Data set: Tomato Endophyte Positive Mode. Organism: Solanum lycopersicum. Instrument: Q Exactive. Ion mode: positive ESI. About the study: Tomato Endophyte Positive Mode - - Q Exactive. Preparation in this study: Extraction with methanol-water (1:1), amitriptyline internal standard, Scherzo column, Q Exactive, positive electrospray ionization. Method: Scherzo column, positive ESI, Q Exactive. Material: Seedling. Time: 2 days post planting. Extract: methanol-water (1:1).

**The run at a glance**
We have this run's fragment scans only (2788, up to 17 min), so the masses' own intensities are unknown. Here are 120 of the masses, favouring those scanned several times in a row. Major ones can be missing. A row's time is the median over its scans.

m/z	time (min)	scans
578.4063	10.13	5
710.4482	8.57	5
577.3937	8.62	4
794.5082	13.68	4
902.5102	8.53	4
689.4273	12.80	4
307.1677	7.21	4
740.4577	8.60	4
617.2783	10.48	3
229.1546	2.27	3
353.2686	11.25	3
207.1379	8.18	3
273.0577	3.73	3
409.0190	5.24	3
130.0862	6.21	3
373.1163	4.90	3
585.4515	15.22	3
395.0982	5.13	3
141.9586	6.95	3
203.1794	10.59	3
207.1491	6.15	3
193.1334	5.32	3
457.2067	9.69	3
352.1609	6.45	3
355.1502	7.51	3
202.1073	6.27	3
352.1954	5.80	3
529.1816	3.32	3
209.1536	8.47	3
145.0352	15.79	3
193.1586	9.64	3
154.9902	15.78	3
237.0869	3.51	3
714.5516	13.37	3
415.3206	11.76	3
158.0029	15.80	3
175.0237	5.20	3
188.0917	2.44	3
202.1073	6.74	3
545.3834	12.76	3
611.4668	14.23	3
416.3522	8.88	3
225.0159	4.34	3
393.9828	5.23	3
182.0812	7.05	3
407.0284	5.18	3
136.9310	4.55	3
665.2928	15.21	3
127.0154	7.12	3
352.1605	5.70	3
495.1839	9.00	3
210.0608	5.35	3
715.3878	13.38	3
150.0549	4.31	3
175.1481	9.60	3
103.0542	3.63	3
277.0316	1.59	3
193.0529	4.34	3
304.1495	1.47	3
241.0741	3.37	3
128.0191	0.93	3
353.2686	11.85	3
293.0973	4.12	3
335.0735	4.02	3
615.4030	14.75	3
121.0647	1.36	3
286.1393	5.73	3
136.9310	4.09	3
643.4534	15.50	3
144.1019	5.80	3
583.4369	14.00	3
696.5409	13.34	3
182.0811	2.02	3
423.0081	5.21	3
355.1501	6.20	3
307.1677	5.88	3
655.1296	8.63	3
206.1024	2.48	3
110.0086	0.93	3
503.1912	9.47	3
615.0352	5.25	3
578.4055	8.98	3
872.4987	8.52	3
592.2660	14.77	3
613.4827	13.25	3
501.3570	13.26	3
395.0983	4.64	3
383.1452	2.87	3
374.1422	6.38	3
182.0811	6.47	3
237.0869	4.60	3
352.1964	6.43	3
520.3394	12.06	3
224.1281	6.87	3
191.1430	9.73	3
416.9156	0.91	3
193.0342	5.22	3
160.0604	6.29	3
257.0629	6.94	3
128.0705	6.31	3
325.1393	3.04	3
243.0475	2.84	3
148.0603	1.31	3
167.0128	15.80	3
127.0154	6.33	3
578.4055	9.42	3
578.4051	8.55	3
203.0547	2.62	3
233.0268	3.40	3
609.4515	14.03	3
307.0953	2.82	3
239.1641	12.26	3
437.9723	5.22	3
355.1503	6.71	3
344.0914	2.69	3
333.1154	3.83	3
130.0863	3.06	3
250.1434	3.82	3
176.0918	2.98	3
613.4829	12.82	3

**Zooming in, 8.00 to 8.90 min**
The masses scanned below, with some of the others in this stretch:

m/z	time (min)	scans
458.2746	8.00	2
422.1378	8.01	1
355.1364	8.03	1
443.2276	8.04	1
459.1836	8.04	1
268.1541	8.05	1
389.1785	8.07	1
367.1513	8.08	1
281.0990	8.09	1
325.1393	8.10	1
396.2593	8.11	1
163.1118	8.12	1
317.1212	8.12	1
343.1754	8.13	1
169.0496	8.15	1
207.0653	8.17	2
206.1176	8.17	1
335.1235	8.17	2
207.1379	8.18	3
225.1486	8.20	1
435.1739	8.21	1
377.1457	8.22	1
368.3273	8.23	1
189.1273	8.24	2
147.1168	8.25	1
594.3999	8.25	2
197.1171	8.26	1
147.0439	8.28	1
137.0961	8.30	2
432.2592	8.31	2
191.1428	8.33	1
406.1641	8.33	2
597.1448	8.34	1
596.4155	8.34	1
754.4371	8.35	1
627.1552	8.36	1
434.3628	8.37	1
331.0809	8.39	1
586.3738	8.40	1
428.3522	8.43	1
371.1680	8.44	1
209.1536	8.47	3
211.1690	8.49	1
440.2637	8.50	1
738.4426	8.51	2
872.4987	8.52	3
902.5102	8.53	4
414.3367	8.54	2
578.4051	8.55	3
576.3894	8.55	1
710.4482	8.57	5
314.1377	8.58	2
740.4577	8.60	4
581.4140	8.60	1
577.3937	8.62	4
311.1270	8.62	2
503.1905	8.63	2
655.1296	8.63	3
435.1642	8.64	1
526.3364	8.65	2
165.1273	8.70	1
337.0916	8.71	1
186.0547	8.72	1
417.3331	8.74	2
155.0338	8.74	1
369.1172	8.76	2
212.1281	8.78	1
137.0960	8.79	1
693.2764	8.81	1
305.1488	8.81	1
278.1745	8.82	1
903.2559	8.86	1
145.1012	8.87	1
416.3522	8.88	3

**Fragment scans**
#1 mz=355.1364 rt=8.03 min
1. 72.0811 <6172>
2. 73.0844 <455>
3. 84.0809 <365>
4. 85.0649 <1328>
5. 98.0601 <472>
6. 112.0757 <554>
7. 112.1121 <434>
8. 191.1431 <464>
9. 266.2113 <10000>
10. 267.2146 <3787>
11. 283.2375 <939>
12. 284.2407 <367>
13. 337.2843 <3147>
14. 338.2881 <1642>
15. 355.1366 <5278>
Low-mass fragments fit 112.0757 C6H10NO+, 85.0649 C5H9O+, 72.0811 C4H10N+.

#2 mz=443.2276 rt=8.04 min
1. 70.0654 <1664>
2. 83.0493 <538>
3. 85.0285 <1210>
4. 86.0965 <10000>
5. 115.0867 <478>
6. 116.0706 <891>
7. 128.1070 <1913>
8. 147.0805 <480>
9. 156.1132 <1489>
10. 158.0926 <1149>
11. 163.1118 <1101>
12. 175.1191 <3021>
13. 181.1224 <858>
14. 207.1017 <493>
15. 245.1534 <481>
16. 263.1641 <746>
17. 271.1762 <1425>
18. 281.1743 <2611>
Precursor loses C6H10O5 to 281.1743. Low-mass fragments fit 163.1118 C11H15O+, 158.0926 C6H12N3O2+, 156.1132 C7H14N3O+, 128.1070 C7H14NO+, 116.0706 C5H10NO2+, 86.0965 C5H12N+, 85.0285 C4H5O2+, 83.0493 C5H7O+, 70.0654 C4H8N+. Commonly read as 86.0965 (leucine or isoleucine immonium), 70.0654 (proline immonium), though other structures fit.

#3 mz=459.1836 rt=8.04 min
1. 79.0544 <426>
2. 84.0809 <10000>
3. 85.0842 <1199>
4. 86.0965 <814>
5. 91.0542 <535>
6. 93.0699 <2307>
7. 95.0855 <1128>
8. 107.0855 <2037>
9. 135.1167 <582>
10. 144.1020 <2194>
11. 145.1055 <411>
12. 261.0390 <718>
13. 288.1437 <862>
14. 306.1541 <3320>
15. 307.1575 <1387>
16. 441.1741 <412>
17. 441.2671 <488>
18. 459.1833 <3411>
Low-mass fragments fit 144.1020 C7H14NO2+, 135.1167 C10H15+, 107.0855 C8H11+, 95.0855 C7H11+, 93.0699 C7H9+, 91.0542 C7H7+, 86.0965 C5H12N+, 84.0809 C5H10N+. Commonly read as 84.0809 (lysine or pipecolate immonium), though other structures fit.

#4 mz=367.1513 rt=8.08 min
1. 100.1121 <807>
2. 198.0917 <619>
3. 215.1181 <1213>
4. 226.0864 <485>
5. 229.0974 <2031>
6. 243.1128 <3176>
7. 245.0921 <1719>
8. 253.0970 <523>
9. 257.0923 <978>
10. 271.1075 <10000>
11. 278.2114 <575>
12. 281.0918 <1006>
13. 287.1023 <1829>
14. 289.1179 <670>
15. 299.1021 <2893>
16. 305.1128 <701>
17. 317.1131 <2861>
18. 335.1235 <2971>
Likely formula C17H22N2O7 ([M+H]+, ion C17H23N2O7+). (p = 0.97).
Assigned peaks:
- 100.1121 C6H14N+
- 198.0917 C13H12NO+
- 215.1181 C13H15N2O+
- 226.0864 C14H12NO2+
- 229.0974 C13H13N2O2+
- 243.1128 C14H15N2O2+
- 245.0921 C13H13N2O3+
- 253.0970 C15H13N2O2+
- 257.0923 C14H13N2O3+
- 271.1075 C15H15N2O3+
- 281.0918 C16H13N2O3+
- 287.1023 C15H15N2O4+
- 289.1179 C15H17N2O4+ loss of C2H6O3
- 299.1021 C16H15N2O4+
- 305.1128 C15H17N2O5+ loss of C2H6O2
- 317.1131 C16H17N2O5+
- 335.1235 C16H19N2O6+ loss of CH4O

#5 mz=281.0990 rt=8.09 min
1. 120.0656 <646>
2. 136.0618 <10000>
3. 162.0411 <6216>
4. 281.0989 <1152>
Tentatively 3-hydroxy-2-(7H-purin-6-ylcarbamoylamino)butanoic acid, CC(O)C(NC(=O)Nc1ncnc2nc[nH]c12)C(=O)O (C10H12N6O4, [M+H]+). (p = 0.66).
Possible structures for C10H12N6O4 [M+H]+ (probability):
- 3-hydroxy-2-(7H-purin-6-ylcarbamoylamino)butanoic acid, CC(O)C(NC(=O)Nc1ncnc2nc[nH]c12)C(=O)O 66%
- none of these 34%
Assigned peaks:
- 120.0656 C4H10NO3+
- 136.0618 C5H6N5+
- 162.0411 C6H4N5O+
- 281.0989 precursor

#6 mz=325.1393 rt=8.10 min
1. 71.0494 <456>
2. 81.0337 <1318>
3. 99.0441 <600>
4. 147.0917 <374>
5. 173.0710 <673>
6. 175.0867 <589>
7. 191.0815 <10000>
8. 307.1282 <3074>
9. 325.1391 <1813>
[M+H]+ of C15H20N2O6, probably Quinoxalinedione + 2Methyl +, Cc1cc2[nH]c(=O)c(=O)n(CC(O)C(O)C(O)CO)c2cc1C. (p = 0.78). Likely class: Diazanaphthalenes.
Possible structures for C15H20N2O6 [M+H]+ (probability):
- Quinoxalinedione + 2Methyl +, Cc1cc2[nH]c(=O)c(=O)n(CC(O)C(O)C(O)CO)c2cc1C 78%
- none of these 22%
Assigned peaks:
- 71.0494 C4H7O+
- 81.0337 C5H5O+
- 99.0441 C5H7O2+
- 173.0710 C10H9N2O+
- 175.0867 C10H11N2O+
- 191.0815 C10H11N2O2+ from *n1c(=O)c(=O)[nH]c2cc(C)c(C)cc21
- 307.1282 C15H19N2O5+ loss of H2O
- 325.1391 precursor

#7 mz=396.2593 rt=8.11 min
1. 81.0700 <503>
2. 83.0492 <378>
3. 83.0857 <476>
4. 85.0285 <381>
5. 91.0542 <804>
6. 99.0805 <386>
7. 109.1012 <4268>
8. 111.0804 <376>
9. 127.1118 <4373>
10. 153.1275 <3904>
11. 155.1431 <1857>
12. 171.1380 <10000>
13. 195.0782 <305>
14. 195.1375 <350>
Formula candidates: C18H38NO8+ 0.86. If right, neutral C18H34O8, [M+NH4]+. Under C18H38NO8+: assigned ions: 171.1380 C10H19O2+, 155.1431 C10H19O+, 153.1275 C10H17O+, 127.1118 C8H15O+, 109.1012 C8H13+, 91.0542 C7H7+, 83.0857 C6H11+, 81.0700 C6H9+.

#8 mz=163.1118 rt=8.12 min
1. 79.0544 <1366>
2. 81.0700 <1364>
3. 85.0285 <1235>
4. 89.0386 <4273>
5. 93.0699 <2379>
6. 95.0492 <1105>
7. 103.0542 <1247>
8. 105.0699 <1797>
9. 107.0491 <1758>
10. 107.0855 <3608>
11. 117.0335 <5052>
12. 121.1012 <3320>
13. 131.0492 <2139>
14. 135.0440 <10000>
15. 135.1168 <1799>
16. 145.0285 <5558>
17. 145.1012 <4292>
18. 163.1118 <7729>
Composition C11H15O+; not identified further. (p = 1.00).
Assigned peaks:
- 79.0544 C6H7+ loss of C5H8O
- 81.0700 C6H9+ loss of C5H6O
- 89.0386 C7H5+ loss of C4H10O
- 93.0699 C7H9+ loss of C4H6O
- 95.0492 C6H7O+ loss of C5H8
- 103.0542 C8H7+ loss of C3H8O
- 105.0699 C8H9+ loss of C3H6O
- 107.0491 C7H7O+ loss of C4H8
- 107.0855 C8H11+ loss of C3H4O
- 121.1012 C9H13+ loss of C2H2O
- 135.1168 C10H15+ loss of CO
- 145.1012 C11H13+ loss of H2O
- 163.1118 precursor

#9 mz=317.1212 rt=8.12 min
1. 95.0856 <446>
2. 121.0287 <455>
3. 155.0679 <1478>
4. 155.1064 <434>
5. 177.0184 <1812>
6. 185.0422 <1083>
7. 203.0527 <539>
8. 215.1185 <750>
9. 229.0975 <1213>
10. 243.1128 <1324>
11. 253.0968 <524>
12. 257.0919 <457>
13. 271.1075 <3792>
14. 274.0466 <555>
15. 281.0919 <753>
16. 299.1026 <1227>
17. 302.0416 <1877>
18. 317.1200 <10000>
Likely formula C12H22O8 ([M+Na]+, ion C12H22NaO8+).

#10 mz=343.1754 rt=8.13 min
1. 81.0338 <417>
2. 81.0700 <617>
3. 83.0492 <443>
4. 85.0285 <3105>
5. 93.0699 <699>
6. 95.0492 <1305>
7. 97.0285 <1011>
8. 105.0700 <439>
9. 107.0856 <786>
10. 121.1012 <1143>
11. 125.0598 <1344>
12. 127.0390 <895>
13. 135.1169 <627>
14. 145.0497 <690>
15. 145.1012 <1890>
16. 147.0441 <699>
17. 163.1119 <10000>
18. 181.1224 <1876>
Likely formula C17H26O7 ([M+H]+, ion C17H27O7+). (p = 0.75).
Possible structures for C17H26O7 [M+H]+ (probability):
- Jasmolone glucoside, CCC=CCC1=C(C)C(OC2OC(CO)C(O)C(O)C2O)CC1=O 13%
- none of these 87%
Assigned peaks:
- 81.0338 C5H5O+
- 81.0700 C6H9+
- 83.0492 C5H7O+
- 85.0285 C4H5O2+
- 93.0699 C7H9+
- 95.0492 C6H7O+
- 97.0285 C5H5O2+
- 105.0700 C8H9+
- 107.0856 C8H11+
- 121.1012 C9H13+
- 125.0598 C7H9O2+
- 127.0390 C6H7O3+
- 135.1169 C10H15+
- 145.0497 C6H9O4+
- 145.1012 C11H13+
- 147.0441 C9H7O2+
- 163.1119 C11H15O+
- 181.1224 C11H17O2+

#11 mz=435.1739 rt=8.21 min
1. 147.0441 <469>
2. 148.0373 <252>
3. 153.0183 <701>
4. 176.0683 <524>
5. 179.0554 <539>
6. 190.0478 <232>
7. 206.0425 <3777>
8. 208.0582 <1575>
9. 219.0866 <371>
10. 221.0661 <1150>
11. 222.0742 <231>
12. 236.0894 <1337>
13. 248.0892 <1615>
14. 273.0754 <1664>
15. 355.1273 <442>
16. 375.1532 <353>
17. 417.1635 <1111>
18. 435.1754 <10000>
Precursor loses H2O to 417.1635. Formula candidates: C19H28N2NaO8+ 0.83. If right, neutral C19H28N2O8, [M+Na]+. Under C19H28N2NaO8+: fragments: 417.1635 C19H26N2NaO7+, 375.1532 C17H24N2NaO6+, 248.0892 C11H15NNaO4+, 236.0894 C10H15NNaO4+, 222.0742 C9H13NNaO4+, 221.0661 C8H13O7+, 219.0866 C9H15O6+, 208.0582 C8H11NNaO4+, 206.0425 C8H9NNaO4+, 190.0478 C8H9NNaO3+, 179.0554 C6H11O6+, 176.0683 C8H11NNaO2+, 153.0183 C7H5O4+, 148.0373 C6H7NNaO2+, 147.0441 C9H7O2+.

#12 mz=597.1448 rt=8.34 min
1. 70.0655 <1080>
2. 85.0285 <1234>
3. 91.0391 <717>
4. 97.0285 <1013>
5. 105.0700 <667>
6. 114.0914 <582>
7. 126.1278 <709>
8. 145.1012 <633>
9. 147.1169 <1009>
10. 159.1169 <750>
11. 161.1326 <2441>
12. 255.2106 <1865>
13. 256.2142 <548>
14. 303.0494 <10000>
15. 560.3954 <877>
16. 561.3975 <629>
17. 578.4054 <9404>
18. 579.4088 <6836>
Low-mass fragments fit 161.1326 C12H17+, 159.1169 C12H15+, 147.1169 C11H15+, 145.1012 C11H13+, 126.1278 C8H16N+, 114.0914 C6H12NO+, 105.0700 C8H9+, 97.0285 C5H5O2+, 91.0391 C3H7O3+, 85.0285 C4H5O2+, 70.0655 C4H8N+.

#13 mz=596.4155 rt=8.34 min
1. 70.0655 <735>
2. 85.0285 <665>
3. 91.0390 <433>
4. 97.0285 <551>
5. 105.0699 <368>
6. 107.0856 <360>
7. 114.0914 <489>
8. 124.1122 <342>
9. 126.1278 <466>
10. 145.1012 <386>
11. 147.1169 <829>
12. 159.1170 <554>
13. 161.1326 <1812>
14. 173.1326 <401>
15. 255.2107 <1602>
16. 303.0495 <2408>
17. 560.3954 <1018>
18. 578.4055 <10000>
Likely formula C33H57NO8 ([M+H]+, ion C33H58NO8+). (p = 0.90). Likely class: Steroids and steroid derivatives.
Possible structures for C33H57NO8 [M+H]+ (probability):
- Jurubin, CC(CCC1(O)OC2CC3C4CCC5CC(N)CCC5(C)C4CCC3(C)C2C1C)COC1OC(CO)C(O)C(O)C1O 14%
- CC1CCC2(NC1)OC1CC3C4CCC5CC(OC(O)C(O)C(O)C(O)C(O)CO)CCC5(C)C4CCC3(C)C1C2C (in silico) 9%
- none of these 77%
Assigned peaks:
- 70.0655 C4H8N+
- 85.0285 C4H5O2+
- 91.0390 C3H7O3+
- 97.0285 C5H5O2+
- 114.0914 C6H12NO+
- 126.1278 C8H16N+
- 147.1169 C11H15+
- 159.1170 C12H15+
- 161.1326 C12H17+
- 173.1326 C13H17+
- 255.2107 C19H27+
- 560.3954 C33H54NO6+ loss of 2 H2O
- 578.4055 C33H56NO7+ loss of H2O

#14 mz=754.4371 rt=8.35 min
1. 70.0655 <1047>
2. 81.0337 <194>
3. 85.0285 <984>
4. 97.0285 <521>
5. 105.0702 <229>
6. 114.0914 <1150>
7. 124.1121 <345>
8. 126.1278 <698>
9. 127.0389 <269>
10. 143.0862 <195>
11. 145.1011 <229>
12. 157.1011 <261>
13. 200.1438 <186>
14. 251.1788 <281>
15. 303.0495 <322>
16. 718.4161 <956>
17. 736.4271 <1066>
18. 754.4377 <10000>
Likely formula C39H63NO13 ([M+H]+, ion C39H64NO13+). (p = 0.99). Likely class: Steroids and steroid derivatives.
Possible structures for C39H63NO13 [M+H]+ (probability):
- CC1CCC2(NC1)OC1CC3C4CC=C5CC(OC6OC(CO)C(OC7OC(CO)C(O)C(O)C7O)C(O)C6O)CCC5(C)C4CC(O)C3(C)C1C2C (in silico) 15%
- none of these 85%
Assigned peaks:
- 70.0655 C4H8N+
- 81.0337 C5H5O+
- 85.0285 C4H5O2+
- 97.0285 C5H5O2+
- 105.0702 C8H9+
- 114.0914 C6H12NO+
- 124.1121 C8H14N+
- 126.1278 C8H16N+
- 127.0389 C6H7O3+
- 143.0862 C11H11+
- 145.1011 C11H13+
- 157.1011 C12H13+
- 200.1438 C14H18N+
- 251.1788 C19H23+
- 303.0495 C15H11O7+
- 718.4161 C39H60NO11+ loss of 2 H2O
- 736.4271 C39H62NO12+ loss of H2O
- 754.4377 precursor

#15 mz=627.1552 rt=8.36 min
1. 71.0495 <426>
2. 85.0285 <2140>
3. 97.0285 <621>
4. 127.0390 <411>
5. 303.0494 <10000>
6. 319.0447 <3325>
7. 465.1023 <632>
Likely formula C27H30O17 ([M+H]+, ion C27H31O17+). (p = 0.96). Likely class: Flavonoids.
Assigned peaks:
- 71.0495 C4H7O+
- 85.0285 C4H5O2+
- 97.0285 C5H5O2+
- 127.0390 C6H7O3+
- 303.0494 C15H11O7+
- 319.0447 C15H11O8+
- 465.1023 C21H21O12+

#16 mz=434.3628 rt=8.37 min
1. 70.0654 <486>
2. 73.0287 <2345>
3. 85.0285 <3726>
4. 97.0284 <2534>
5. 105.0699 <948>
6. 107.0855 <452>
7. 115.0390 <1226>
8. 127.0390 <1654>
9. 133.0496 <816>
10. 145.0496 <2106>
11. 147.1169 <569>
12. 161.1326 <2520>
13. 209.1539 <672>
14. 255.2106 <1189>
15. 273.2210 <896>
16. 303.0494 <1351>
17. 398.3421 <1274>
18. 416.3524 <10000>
Formula C27H47NO3 ([M+H]+), rings plus double bonds: 5. No structure assigned.
Assigned peaks:
- 70.0654 C4H8N+
- 73.0287 C3H5O2+
- 85.0285 C4H5O2+
- 97.0284 C5H5O2+
- 105.0699 C8H9+
- 107.0855 C8H11+
- 115.0390 C5H7O3+
- 127.0390 C6H7O3+
- 147.1169 C11H15+
- 161.1326 C12H17+
- 209.1539 C13H21O2+
- 273.2210 C19H29O+
- 398.3421 C27H44NO+ loss of 2 H2O
- 416.3524 C27H46NO2+ loss of H2O

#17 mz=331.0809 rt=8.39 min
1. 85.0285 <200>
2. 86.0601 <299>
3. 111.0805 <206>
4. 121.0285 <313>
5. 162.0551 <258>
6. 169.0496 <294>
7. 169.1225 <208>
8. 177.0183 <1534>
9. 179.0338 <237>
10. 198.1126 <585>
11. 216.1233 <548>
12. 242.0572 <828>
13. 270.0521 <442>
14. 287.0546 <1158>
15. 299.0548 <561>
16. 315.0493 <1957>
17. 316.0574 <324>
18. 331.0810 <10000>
Composition C17H15O7+; not identified further. (p = 1.00).
Assigned peaks:
- 85.0285 C4H5O2+
- 121.0285 C7H5O2+
- 169.0496 C8H9O4+
- 177.0183 C9H5O4+
- 179.0338 C9H7O4+
- 242.0572 C14H10O4+•
- 270.0521 C15H10O5+•
- 287.0546 C15H11O6+ loss of C2H4O
- 299.0548 C16H11O6+ loss of CH4O
- 315.0493 C16H11O7+ loss of CH4
- 316.0574 C16H12O7+•
- 331.0810 precursor

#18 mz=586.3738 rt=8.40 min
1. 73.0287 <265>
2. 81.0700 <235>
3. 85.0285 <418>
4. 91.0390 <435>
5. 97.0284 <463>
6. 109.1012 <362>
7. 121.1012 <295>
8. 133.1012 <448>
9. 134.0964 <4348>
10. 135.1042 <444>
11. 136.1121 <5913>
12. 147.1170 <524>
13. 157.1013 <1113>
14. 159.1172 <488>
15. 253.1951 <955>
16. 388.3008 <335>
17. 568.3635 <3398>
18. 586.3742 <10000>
Composition C34H52NO7+; not identified further. (p = 0.93). Likely class: Steroids and steroid derivatives.
Assigned peaks:
- 73.0287 C3H5O2+
- 85.0285 C4H5O2+
- 91.0390 C3H7O3+
- 97.0284 C5H5O2+
- 109.1012 C8H13+
- 121.1012 C9H13+
- 133.1012 C10H13+
- 134.0964 C9H12N+
- 136.1121 C9H14N+
- 147.1170 C11H15+
- 157.1013 C12H13+
- 159.1172 C12H15+
- 253.1951 C19H25+
- 388.3008 C28H38N+
- 568.3635 C34H50NO6+ loss of H2O
- 586.3742 precursor

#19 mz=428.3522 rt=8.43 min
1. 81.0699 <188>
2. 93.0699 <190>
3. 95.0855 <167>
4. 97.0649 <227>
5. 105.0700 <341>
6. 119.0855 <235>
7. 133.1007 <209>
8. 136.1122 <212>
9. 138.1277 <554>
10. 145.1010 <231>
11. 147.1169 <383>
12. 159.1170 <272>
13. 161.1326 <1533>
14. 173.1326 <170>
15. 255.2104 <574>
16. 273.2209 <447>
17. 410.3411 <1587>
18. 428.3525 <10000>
Composition C28H46NO2+; not identified further. (p = 1.00). Likely class: Steroids and steroid derivatives.
Assigned peaks:
- 81.0699 C6H9+
- 93.0699 C7H9+
- 95.0855 C7H11+
- 97.0649 C6H9O+
- 105.0700 C8H9+
- 119.0855 C9H11+
- 133.1007 C10H13+
- 136.1122 C9H14N+
- 138.1277 C9H16N+
- 145.1010 C11H13+
- 147.1169 C11H15+
- 159.1170 C12H15+
- 161.1326 C12H17+
- 173.1326 C13H17+
- 255.2104 C19H27+
- 273.2209 C19H29O+
- 410.3411 C28H44NO+ loss of H2O
- 428.3525 precursor

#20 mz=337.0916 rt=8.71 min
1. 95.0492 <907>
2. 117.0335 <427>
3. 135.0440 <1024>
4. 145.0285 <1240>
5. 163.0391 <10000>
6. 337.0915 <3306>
Likely formula C16H16O8 ([M+H]+, ion C16H17O8+). (p = 0.80). Likely class: Cinnamic acids and derivatives.
Possible structures for C16H16O8 [M+H]+ (probability):
- Dactylifric acid, O=C(C=Cc1ccc(O)c(O)c1)OC1C=C(C(=O)O)CC(O)C1O 14%
- 3-Caffeoylquinic acid lactone, O=C(C=Cc1ccc(O)c(O)c1)OC1CC2(O)CC(OC2=O)C1O 9%
- 4-o-caffeoylshikimic acid, O=C(C=Cc1ccc(O)c(O)c1)OC1C(O)C=C(C(=O)O)CC1O 7%
- O=C(C=Cc1ccc(O)c(O)c1)OC12CC(O)C(O)C(C1)OC2=O 5%
- none of these 65%
Assigned peaks:
- 95.0492 C6H7O+
- 117.0335 C8H5O+
- 135.0440 C8H7O2+
- 145.0285 C9H5O2+
- 163.0391 C9H7O3+
- 337.0915 precursor

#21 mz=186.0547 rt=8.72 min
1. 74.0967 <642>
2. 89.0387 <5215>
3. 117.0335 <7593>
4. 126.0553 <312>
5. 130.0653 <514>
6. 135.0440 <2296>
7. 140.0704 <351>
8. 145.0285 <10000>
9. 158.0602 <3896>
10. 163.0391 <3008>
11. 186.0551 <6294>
Composition C11H8NO2+; not identified further. (p = 1.00).
Assigned peaks:
- 89.0387 C7H5+ loss of C4H3NO2
- 117.0335 C8H5O+ loss of C3H3NO
- 130.0653 C9H8N+ loss of C2O2
- 145.0285 C9H5O2+ loss of C2H3N
- 158.0602 C10H8NO+ loss of CO
- 186.0551 precursor

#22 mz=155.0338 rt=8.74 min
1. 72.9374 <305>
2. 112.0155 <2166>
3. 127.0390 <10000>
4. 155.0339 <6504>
Tentative composition C7H7O4+. The call may need more than this one scan. (p = 0.84).
Assigned peaks:
- 112.0155 C5H4O3+•
- 127.0390 C6H7O3+ loss of CO
- 155.0339 precursor

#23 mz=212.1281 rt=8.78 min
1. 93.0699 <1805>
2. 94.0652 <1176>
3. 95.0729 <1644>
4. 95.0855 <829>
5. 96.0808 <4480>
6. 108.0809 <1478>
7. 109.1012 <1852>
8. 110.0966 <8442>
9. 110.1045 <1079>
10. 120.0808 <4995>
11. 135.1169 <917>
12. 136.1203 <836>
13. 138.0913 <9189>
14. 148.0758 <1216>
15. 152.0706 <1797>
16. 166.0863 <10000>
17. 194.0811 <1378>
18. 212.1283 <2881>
Likely formula C11H17NO3 ([M+H]+, ion C11H18NO3+). (p = 0.91).
Assigned peaks:
- 93.0699 C7H9+
- 94.0652 C6H8N+
- 95.0855 C7H11+
- 96.0808 C6H10N+
- 108.0809 C7H10N+
- 109.1012 C8H13+
- 110.0966 C7H12N+
- 120.0808 C8H10N+ loss of C3H8O3
- 135.1169 C10H15+ loss of CH3NO3
- 138.0913 C8H12NO+ loss of C3H6O2
- 148.0758 C9H10NO+
- 152.0706 C8H10NO2+ loss of C3H8O
- 166.0863 C9H12NO2+ loss of C2H6O
- 212.1283 precursor

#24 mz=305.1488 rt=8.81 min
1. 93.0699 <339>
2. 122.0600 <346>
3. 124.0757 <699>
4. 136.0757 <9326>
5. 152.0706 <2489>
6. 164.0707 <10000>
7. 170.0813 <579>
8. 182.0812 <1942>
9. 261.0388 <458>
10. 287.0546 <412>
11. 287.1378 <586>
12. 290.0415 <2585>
Composition C16H21N2O4+; not identified further. (p = 1.00). Likely class: Pyridines and derivatives.
Assigned peaks:
- 124.0757 C7H10NO+
- 136.0757 C8H10NO+
- 152.0706 C8H10NO2+
- 164.0707 C9H10NO2+
- 170.0813 C8H12NO3+
- 182.0812 C9H12NO3+
- 287.1378 C16H19N2O3+ loss of H2O

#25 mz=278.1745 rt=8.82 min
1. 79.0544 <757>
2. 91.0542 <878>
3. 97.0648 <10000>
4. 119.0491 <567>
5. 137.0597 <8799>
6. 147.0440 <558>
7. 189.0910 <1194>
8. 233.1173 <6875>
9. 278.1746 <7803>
Composition C16H24NO3+; not identified further. (p = 0.98).
Assigned peaks:
- 79.0544 C6H7+
- 91.0542 C7H7+
- 97.0648 C6H9O+
- 119.0491 C8H7O+
- 137.0597 C8H9O2+
- 147.0440 C9H7O2+
- 189.0910 C12H13O2+ loss of C4H11NO
- 233.1173 C14H17O3+ loss of C2H7N
- 278.1746 precursor

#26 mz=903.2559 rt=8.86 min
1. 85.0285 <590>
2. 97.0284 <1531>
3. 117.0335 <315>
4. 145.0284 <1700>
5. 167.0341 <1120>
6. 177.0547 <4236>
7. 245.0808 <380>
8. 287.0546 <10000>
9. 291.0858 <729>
Composition C42H47O22+; not identified further. (p = 0.97). Likely class: Flavonoids.
Assigned peaks:
- 85.0285 C4H5O2+
- 97.0284 C5H5O2+
- 145.0284 C9H5O2+
- 167.0341 C8H7O4+
- 177.0547 C10H9O3+
- 287.0546 C15H11O6+
- 291.0858 C15H15O6+

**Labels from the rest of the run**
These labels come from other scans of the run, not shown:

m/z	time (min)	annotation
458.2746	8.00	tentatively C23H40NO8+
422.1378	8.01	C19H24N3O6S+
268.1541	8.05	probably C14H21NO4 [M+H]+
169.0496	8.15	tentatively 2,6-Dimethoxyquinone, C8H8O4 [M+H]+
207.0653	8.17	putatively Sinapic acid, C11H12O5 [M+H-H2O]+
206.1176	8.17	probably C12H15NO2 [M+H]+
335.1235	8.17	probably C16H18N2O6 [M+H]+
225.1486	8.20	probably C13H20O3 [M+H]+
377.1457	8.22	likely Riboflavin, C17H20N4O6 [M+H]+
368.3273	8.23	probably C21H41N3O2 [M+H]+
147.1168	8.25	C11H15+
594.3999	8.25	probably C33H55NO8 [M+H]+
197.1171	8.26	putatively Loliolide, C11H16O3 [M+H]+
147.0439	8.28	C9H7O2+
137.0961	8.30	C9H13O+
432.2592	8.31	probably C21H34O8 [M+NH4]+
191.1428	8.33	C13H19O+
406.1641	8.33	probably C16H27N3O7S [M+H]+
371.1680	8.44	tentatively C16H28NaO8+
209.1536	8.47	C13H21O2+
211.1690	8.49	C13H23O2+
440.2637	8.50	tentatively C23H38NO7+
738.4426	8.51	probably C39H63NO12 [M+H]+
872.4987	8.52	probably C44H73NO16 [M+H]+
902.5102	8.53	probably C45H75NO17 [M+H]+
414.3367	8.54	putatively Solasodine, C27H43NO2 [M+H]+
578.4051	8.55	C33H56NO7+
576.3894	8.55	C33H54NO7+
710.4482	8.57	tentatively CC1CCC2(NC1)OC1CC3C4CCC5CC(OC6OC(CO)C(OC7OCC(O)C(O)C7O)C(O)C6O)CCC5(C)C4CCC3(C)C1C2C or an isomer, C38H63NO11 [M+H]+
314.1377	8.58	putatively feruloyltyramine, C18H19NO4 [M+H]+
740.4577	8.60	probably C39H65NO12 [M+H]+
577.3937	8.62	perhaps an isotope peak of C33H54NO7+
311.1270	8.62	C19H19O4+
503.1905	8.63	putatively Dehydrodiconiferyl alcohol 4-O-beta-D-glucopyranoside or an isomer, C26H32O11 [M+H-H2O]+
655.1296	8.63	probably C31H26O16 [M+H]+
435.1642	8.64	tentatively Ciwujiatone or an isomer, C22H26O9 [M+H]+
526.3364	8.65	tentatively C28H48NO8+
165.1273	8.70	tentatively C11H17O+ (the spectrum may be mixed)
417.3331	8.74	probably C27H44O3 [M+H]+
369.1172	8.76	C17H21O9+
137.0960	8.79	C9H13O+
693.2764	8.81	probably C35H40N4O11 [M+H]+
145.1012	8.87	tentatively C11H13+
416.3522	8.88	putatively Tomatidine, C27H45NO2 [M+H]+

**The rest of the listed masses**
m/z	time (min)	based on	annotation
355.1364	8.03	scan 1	unlabelled
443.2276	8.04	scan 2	unlabelled
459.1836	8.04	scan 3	unlabelled
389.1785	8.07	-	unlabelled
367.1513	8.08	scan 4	probably C17H22N2O7 [M+H]+
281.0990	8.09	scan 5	tentatively 3-hydroxy-2-(7H-purin-6-ylcarbamoylamino)butanoic acid, C10H12N6O4 [M+H]+
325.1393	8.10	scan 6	likely Quinoxalinedione + 2Methyl +, C15H20N2O6 [M+H]+
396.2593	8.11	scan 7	unlabelled
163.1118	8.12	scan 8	C11H15O+
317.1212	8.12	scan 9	probably C12H22O8 [M+Na]+
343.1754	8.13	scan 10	probably C17H26O7 [M+H]+
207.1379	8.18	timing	probably [M+H-H2O]+ of the molecule that gives 225.1486 (C13H20O3)
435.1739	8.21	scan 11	unlabelled
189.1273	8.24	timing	probably [M+H-2H2O]+ of the molecule that gives 225.1486 (C13H20O3)
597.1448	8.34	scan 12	unlabelled
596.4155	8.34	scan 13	probably C33H57NO8 [M+H]+
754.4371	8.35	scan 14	probably C39H63NO13 [M+H]+
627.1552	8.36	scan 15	probably C27H30O17 [M+H]+
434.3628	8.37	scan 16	probably C27H47NO3 [M+H]+
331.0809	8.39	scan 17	C17H15O7+
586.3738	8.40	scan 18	C34H52NO7+
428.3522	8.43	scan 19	C28H46NO2+
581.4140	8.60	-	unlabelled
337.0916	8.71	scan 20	probably C16H16O8 [M+H]+
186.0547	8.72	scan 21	C11H8NO2+
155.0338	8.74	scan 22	tentatively C7H7O4+
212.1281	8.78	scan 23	probably C11H17NO3 [M+H]+
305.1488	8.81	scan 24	C16H21N2O4+
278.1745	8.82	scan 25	C16H24NO3+
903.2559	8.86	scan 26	C42H47O22+

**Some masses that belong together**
- At 8.20 min, 3 masses probably come from one molecule, C13H20O3: 225.1486 [M+H]+, 207.1379 [M+H-H2O]+ and 189.1273 [M+H-2H2O]+.